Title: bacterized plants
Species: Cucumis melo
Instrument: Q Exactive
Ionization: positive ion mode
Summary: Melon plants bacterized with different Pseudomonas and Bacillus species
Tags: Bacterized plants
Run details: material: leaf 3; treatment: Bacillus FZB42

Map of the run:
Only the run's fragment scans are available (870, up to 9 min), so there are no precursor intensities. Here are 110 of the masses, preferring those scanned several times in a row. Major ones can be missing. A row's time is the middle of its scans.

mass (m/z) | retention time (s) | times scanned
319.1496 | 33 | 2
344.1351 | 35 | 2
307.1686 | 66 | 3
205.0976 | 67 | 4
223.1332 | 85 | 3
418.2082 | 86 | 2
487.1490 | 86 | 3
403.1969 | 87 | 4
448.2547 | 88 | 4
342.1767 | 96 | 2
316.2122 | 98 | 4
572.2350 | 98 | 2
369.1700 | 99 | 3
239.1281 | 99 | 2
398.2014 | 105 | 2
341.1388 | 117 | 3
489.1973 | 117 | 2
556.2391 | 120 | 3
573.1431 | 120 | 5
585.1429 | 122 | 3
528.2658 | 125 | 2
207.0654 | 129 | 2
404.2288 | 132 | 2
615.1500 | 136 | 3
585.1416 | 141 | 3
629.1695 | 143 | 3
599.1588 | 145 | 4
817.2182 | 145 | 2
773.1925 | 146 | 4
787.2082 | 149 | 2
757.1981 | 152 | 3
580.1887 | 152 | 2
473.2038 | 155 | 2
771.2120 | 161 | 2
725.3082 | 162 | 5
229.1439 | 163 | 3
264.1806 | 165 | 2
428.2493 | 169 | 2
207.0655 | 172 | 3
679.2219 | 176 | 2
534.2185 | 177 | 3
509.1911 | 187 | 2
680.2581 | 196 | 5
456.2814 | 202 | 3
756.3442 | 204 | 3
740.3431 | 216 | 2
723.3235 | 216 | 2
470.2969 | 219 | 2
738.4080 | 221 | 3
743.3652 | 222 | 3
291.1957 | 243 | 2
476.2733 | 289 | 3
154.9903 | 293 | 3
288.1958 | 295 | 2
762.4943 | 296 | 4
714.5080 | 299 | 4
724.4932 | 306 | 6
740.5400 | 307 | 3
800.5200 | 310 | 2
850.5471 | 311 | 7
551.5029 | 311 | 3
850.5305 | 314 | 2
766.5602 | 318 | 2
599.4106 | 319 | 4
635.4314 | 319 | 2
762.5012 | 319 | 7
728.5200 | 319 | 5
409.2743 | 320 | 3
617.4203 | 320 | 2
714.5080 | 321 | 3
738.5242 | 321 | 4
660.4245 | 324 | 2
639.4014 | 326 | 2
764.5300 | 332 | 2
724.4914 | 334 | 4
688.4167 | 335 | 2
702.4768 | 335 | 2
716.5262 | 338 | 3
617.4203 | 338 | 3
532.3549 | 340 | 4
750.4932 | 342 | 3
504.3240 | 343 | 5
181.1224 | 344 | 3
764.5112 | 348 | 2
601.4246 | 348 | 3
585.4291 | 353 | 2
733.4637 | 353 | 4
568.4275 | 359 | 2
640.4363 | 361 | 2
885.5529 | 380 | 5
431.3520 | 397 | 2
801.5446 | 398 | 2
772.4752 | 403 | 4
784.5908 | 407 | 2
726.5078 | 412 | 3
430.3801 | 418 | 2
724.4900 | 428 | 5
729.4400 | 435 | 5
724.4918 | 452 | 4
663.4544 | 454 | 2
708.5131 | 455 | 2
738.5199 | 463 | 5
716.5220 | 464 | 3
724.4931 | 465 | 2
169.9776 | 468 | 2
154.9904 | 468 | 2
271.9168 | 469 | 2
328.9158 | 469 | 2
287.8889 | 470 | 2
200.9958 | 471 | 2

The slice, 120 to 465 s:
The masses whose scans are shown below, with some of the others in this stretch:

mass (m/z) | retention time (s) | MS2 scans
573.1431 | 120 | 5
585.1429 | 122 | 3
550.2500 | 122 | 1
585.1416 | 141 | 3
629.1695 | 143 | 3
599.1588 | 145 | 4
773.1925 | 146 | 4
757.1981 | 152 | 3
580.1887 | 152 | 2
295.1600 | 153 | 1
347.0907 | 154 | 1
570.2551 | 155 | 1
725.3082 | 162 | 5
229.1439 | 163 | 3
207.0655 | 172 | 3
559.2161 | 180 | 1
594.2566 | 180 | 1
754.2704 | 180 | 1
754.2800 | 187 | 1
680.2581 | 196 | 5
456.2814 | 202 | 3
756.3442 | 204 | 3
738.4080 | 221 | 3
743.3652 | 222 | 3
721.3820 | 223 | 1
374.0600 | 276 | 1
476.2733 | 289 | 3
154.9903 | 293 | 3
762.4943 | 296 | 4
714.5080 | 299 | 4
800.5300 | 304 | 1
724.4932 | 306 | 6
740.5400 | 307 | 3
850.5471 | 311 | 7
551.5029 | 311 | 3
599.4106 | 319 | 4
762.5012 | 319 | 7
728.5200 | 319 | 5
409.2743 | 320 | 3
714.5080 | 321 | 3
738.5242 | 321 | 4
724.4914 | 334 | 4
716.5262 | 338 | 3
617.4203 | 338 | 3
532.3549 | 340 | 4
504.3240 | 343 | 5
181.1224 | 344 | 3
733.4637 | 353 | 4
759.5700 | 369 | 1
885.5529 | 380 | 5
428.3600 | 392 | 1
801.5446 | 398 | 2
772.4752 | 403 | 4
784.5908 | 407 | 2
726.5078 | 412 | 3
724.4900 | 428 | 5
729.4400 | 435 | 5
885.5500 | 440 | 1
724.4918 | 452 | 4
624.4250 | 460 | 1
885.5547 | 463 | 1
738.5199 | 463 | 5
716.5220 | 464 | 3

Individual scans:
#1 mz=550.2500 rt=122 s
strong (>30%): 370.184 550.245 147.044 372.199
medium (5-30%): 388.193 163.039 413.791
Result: Best ion formula, uncertain: C22H41NNaO13+. This scan alone may not settle the call.
Peaks: 147.044: C9H7O2+ | 163.039: C9H7O3+ | 370.184: C16H29NNaO7+ loss of C6H12O6 | 372.199: C16H31NNaO7+ loss of C6H10O6 | 388.193: C16H31NNaO8+ loss of C6H10O5 | 550.245: C22H41NNaO13+ (precursor)

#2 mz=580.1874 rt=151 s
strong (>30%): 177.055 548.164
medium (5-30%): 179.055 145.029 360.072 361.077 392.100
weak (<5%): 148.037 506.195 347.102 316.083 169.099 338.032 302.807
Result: Best ion formula, uncertain: C23H34NO16+. Another ion of the same compound would help confirm this.
Peaks: 145.029: C9H5O2+ | 177.055: C10H9O3+ | 179.055: C6H11O6+ | 361.077: C14H17O11+

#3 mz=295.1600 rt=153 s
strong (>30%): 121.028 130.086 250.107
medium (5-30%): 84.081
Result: Fragments with one fitting formula: 130.086 C6H12NO2+, 84.081 C5H10N+. Possible markers: 84.081 (lysine or pipecolate immonium).

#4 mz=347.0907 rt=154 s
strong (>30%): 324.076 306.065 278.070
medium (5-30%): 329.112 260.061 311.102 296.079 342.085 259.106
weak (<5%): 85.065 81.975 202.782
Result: Best ion formula, uncertain: C21H15O5+. Possibly formed in the source. Some main peaks are unassigned, so the spectrum may be mixed.

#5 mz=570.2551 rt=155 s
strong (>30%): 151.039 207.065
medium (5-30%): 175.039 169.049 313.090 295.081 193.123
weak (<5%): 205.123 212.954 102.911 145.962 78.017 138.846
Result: Ion C27H40NO12+, likely [M+NH4]+ of C27H36O12; structure open. Class: Tannins. This scan alone may not settle the call.
Ranked candidates for C27H36O12 [M+NH4]+: COc1cc(C(=O)OCC2OC(OC(C)C=CC3(O)C4(C)COC3(C)CC(=O)C4)C(O)C(O)C2O)ccc1O (in silico), p=0.16 | something else, p=0.84
Peaks: 151.039: C8H7O3+ | 169.049: C8H9O4+ | 175.039: C10H7O3+ | 193.123: C12H17O2+ | 205.123: C13H17O2+ | 207.065: C11H11O4+ | 295.081: C14H15O7+

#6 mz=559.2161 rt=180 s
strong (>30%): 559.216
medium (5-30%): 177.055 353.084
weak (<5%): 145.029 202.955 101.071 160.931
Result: Best ion formula, uncertain: C27H36NaO11+.
Peaks: 145.029: C9H5O2+ | 177.055: C10H9O3+ | 353.084: C14H18NaO9+ | 559.216: C27H36NaO11+ (precursor)

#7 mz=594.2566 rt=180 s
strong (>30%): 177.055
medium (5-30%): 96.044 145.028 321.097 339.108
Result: Candidate ion formulas, none certain: C29H40NO12+ 0.32. Fragments with one fitting formula: 96.044 C5H6NO+.

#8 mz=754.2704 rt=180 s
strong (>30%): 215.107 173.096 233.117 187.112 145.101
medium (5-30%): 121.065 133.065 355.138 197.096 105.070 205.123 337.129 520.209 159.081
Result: Best ion formula, uncertain: C36H45NNaO15+. Another ion of the same compound would help confirm this.
Peaks: 105.070: C8H9+ | 121.065: C8H9O+ | 133.065: C9H9O+ | 145.101: C11H13+ | 159.081: C11H11O+ | 173.096: C12H13O+ | 187.112: C13H15O+ | 197.096: C14H13O+ | 205.123: C13H17O2+ | 215.107: C14H15O2+ | 233.117: C14H17O3+ | 337.129: C17H21O7+

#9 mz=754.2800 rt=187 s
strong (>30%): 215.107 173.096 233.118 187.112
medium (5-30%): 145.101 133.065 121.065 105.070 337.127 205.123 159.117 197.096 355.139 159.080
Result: Candidate ion formulas, none certain: C31H48NO20+ 0.38. Fragments with one fitting formula: 159.117 C12H15+, 145.101 C11H13+, 121.065 C8H9O+, 105.070 C8H9+.

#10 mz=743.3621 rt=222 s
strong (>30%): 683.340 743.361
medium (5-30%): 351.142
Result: [M+Na]+ of C38H56O13; probably Cucurbitacin B 2-O-beta-D-glucoside, CC(=O)OC(C)(C)C=CC(=O)C(C)(O)C1C(O)CC2(C)C3CC=C4C(CC(OC5OC(CO)C(O)C(O)C5O)C(=O)C4(C)C)C3(C)C(=O)CC12C or a near isomer. Class: Steroids and steroid derivatives.
Ranked candidates for C38H56O13 [M+Na]+: Cucurbitacin B 2-O-beta-D-glucoside, CC(=O)OC(C)(C)C=CC(=O)C(C)(O)C1C(O)CC2(C)C3CC=C4C(CC(OC5OC(CO)C(O)C(O)C5O)C(=O)C4(C)C)C3(C)C(=O)CC12C, p=0.49 | CC(=O)OC(C)(C)C=CC(=O)C(C)(O)C1C(OC2OC(CO)C(O)C(O)C2O)CC2(C)C3CC=C4C(CC(O)C(=O)C4(C)C)C3(C)C(=O)CC12C, p=0.05 | CC(=O)OC(C)(C)C=CC(=O)C(C)(O)C1C(O)CC2(C)C3CC=C4C(CC5OC6OC(CO)C(O)C(O)C6OC5(O)C4(C)C)C3(C)C(=O)CC12C, p=0.05 | something else, p=0.41
Peaks: 351.142: C16H24NaO7+ | 683.340: C36H52NaO11+ loss of C2H4O2 | 743.361: C38H56NaO13+ (precursor)

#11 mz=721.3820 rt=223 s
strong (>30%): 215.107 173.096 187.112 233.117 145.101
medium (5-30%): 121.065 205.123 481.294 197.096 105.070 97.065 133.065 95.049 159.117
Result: Appears at about the same time as scan 10, and together they fit one molecule, C38H56O13, as [M+Na]+ there and [M+H]+ here. So this ion is probably C38H57O13+.
Peaks: 95.049: C6H7O+ | 97.065: C6H9O+ | 105.070: C8H9+ | 121.065: C8H9O+ | 133.065: C9H9O+ | 145.101: C11H13+ | 159.117: C12H15+ | 173.096: C12H13O+ | 187.112: C13H15O+ | 197.096: C14H13O+ | 205.123: C13H17O2+ | 215.107: C14H15O2+ | 233.117: C14H17O3+ | 481.294: C30H41O5+

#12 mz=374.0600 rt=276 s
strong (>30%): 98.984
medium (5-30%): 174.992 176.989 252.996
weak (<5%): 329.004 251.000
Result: Candidate ion formulas, none certain: C12H18NNaO9P+ 0.21.

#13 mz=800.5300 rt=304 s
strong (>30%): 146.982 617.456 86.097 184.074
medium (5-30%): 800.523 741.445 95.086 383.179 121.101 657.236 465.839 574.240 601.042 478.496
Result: Fragments with one fitting formula: 121.101 C9H13+, 95.086 C7H11+, 86.097 C5H12N+.

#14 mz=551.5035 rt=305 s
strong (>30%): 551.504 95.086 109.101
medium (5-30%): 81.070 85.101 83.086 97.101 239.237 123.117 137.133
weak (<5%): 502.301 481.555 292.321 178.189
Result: Best ion formula, uncertain: C35H67O4+. Class: Glycerolipids.
Peaks: 81.070: C6H9+ | 83.086: C6H11+ | 85.101: C6H13+ | 95.086: C7H11+ | 97.101: C7H13+ | 109.101: C8H13+ | 123.117: C9H15+ | 137.133: C10H17+ | 239.237: C16H31O+ | 551.504: C35H67O4+ (precursor)

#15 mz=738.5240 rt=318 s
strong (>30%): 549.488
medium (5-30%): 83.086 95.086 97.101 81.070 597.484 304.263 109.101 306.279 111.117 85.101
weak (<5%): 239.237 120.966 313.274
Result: Fragments with one fitting formula: 111.117 C8H15+, 109.101 C8H13+, 97.101 C7H13+, 95.086 C7H11+, 85.101 C6H13+, 83.086 C6H11+, 81.070 C6H9+.

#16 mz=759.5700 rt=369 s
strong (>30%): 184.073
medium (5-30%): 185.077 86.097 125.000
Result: Lipid PC 34:2 (C42H80NO8P, [M+H]+); chains and positions are not fixed. What was isolated is the M+1 isotope of that ion.

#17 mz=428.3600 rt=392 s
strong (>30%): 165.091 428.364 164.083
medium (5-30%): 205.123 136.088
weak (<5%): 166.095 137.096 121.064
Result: Unknown.

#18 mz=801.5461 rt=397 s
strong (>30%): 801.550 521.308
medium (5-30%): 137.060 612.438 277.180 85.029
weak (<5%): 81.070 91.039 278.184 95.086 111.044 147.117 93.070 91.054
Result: Fragments with one fitting formula: 147.117 C11H15+, 111.044 C6H7O2+, 95.086 C7H11+, 93.070 C7H9+, 91.054 C7H7+, 91.039 C3H7O3+, 85.029 C4H5O2+, 81.070 C6H9+.

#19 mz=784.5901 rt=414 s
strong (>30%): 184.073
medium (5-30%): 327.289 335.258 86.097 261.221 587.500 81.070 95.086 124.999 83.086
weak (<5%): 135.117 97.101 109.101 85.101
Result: Fragments with one fitting formula: 95.086 C7H11+, 86.097 C5H12N+, 83.086 C6H11+, 81.070 C6H9+.

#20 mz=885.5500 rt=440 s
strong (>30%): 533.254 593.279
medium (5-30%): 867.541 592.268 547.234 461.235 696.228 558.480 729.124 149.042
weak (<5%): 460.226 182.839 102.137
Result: Ion C55H73N4O6+, likely [M+H]+ of C55H72N4O6; structure open. Class: Tetrapyrroles and derivatives.
Peaks: 533.254: C33H33N4O3+ | 547.234: C33H31N4O4+ | 867.541: C55H71N4O5+ loss of H2O

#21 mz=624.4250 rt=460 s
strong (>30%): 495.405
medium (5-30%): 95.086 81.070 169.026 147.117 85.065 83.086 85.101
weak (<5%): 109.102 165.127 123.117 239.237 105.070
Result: Best ion formula, uncertain: C31H63NO9P+.
Peaks: 81.070: C6H9+ | 83.086: C6H11+ | 85.065: C5H9O+ | 85.101: C6H13+ | 95.086: C7H11+ | 109.102: C8H13+ | 147.117: C11H15+ | 169.026: C4H10O5P+ | 495.405: C30H55O5+

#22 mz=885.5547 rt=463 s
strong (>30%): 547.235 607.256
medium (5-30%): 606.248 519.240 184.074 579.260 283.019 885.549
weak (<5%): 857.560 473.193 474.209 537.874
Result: [M+H]+ of C55H72N4O6; a weak lead is Pheophytin-b, C=Cc1c(C)c2cc3nc(c4c5[nH]c(cc6nc(cc1[nH]2)C(C=O)=C6CC)c(C)c5C(=O)C4C(=O)OC)C(CCC(=O)OCC=C(C)CCCC(C)CCCC(C)CCCC(C)C)C3C or something close to it. Class: Tetrapyrroles and derivatives.
Peaks: 519.240: C32H31N4O3+ | 547.235: C33H31N4O4+ | 579.260: C34H35N4O5+ | 606.248: C35H34N4O6+• | 607.256: C35H35N4O6+ | 885.549: C55H73N4O6+ (precursor)

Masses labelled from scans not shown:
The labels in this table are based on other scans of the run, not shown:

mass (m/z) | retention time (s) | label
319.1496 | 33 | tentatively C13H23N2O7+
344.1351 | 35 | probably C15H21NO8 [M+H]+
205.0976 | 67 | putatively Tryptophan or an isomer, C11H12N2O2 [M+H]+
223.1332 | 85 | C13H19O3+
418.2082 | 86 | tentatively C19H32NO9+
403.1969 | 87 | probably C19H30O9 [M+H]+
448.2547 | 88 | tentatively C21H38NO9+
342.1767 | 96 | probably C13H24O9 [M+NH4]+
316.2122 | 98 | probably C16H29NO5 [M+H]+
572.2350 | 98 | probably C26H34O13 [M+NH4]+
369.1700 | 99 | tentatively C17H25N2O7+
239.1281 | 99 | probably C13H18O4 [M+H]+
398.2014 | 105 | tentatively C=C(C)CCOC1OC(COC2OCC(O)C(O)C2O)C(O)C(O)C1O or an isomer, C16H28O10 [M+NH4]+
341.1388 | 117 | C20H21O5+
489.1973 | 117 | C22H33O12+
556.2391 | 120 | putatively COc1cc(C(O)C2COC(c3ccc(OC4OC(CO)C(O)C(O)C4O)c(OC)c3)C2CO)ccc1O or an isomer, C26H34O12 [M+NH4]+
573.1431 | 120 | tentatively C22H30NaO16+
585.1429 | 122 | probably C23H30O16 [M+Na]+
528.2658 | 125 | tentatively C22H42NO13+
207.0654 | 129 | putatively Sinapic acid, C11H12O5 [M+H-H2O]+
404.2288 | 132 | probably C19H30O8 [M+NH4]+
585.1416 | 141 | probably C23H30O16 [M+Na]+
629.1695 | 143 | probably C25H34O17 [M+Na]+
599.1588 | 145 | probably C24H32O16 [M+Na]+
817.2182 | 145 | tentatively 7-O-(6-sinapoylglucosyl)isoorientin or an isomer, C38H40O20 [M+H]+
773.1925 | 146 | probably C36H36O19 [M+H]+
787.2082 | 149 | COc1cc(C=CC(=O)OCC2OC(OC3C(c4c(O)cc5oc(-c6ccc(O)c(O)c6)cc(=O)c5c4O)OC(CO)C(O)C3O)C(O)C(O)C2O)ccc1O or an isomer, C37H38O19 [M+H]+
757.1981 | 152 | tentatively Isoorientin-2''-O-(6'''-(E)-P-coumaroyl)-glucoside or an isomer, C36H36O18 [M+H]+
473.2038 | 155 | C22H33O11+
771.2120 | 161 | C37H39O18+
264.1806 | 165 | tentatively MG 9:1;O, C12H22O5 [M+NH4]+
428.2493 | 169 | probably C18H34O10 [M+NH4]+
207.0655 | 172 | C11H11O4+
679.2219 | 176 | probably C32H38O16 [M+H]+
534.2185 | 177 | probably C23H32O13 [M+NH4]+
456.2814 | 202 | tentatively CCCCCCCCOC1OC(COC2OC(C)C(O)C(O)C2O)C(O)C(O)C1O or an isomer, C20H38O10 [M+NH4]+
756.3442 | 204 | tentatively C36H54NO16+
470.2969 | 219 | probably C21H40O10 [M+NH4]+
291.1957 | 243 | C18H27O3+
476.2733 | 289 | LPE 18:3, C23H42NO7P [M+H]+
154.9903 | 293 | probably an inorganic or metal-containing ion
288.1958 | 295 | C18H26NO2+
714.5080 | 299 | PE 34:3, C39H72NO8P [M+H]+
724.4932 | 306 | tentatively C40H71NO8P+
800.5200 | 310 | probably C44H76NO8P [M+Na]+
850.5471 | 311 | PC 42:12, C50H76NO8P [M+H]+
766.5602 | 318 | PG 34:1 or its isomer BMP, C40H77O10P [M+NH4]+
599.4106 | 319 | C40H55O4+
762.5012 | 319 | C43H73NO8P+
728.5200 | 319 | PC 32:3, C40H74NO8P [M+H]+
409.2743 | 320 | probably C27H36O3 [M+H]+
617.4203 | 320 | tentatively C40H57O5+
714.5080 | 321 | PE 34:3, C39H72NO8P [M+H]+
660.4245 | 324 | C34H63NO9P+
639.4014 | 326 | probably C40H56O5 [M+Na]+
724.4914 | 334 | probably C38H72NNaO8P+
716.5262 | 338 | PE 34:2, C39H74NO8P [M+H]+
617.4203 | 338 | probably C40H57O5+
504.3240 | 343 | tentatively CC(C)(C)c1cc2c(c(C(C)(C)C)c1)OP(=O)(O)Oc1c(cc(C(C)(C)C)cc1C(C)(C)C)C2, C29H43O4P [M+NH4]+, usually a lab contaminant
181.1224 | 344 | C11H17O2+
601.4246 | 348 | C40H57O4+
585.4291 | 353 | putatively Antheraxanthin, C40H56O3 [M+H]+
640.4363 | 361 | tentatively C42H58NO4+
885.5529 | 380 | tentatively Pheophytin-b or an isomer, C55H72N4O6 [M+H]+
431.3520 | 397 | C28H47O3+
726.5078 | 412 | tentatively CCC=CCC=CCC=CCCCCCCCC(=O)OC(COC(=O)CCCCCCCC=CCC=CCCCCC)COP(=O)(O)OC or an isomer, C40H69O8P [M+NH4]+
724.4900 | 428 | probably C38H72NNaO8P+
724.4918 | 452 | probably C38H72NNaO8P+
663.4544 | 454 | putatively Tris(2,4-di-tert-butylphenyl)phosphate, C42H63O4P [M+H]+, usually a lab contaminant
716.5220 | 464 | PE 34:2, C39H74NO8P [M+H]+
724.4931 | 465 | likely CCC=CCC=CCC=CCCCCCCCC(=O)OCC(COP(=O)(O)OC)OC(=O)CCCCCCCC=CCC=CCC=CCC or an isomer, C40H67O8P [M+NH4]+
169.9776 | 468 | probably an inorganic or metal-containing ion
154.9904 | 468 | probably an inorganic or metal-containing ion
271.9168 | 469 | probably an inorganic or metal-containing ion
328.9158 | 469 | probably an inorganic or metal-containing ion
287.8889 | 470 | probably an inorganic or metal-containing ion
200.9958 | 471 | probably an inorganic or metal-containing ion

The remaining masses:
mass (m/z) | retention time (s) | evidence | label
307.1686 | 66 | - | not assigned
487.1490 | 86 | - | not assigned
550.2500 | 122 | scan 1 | tentatively C22H41NNaO13+
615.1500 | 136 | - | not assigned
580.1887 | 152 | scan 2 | tentatively C23H34NO16+
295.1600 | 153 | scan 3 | not assigned
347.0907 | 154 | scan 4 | tentatively C21H15O5+ (the spectrum may be mixed)
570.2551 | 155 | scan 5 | probably C27H36O12 [M+NH4]+
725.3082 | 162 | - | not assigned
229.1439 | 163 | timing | probably [M+H-H2O]+ of the molecule that gives 264.1806 (tentatively MG 9:1;O)
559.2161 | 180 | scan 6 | tentatively C27H36NaO11+
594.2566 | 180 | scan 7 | not assigned
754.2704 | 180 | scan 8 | tentatively C36H45NNaO15+
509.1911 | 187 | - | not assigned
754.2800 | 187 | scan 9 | not assigned
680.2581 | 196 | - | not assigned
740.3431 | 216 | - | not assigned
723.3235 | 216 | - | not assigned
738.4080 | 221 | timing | probably [M+NH4]+ of the molecule that gives 743.3652 (likely Cucurbitacin B 2-O-beta-D-glucoside or an isomer)
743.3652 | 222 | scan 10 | likely Cucurbitacin B 2-O-beta-D-glucoside or an isomer, C38H56O13 [M+Na]+
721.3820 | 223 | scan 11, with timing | probably [M+H]+ of the molecule that gives 743.3652 (likely Cucurbitacin B 2-O-beta-D-glucoside or an isomer)
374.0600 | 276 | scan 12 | not assigned
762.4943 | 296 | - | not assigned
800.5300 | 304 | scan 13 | not assigned
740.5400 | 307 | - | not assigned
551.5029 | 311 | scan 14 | tentatively C35H67O4+
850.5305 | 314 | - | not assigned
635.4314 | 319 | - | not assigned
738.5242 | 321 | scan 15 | not assigned
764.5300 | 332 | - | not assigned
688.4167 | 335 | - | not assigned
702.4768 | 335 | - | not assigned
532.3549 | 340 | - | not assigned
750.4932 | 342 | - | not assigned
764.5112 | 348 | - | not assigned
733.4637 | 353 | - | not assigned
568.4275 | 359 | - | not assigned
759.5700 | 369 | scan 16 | perhaps an isotope peak of C42H81NO8P+
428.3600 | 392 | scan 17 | not assigned
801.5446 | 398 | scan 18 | not assigned
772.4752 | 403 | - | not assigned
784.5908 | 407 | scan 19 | not assigned
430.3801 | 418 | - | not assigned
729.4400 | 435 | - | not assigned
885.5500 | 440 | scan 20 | probably C55H72N4O6 [M+H]+
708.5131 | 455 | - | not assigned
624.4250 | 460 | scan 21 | tentatively C31H63NO9P+
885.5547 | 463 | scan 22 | tentatively Pheophytin-b or an isomer, C55H72N4O6 [M+H]+
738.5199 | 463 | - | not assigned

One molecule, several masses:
- At 165 s, 2 masses probably come from one molecule, tentatively MG 9:1;O (C12H22O5): 264.1806 [M+NH4]+ and 229.1439 [M+H-H2O]+.
- At 222 s, 3 masses probably come from one molecule, likely Cucurbitacin B 2-O-beta-D-glucoside or an isomer (C38H56O13): 743.3652 [M+Na]+, 721.3820 [M+H]+ and 738.4080 [M+NH4]+.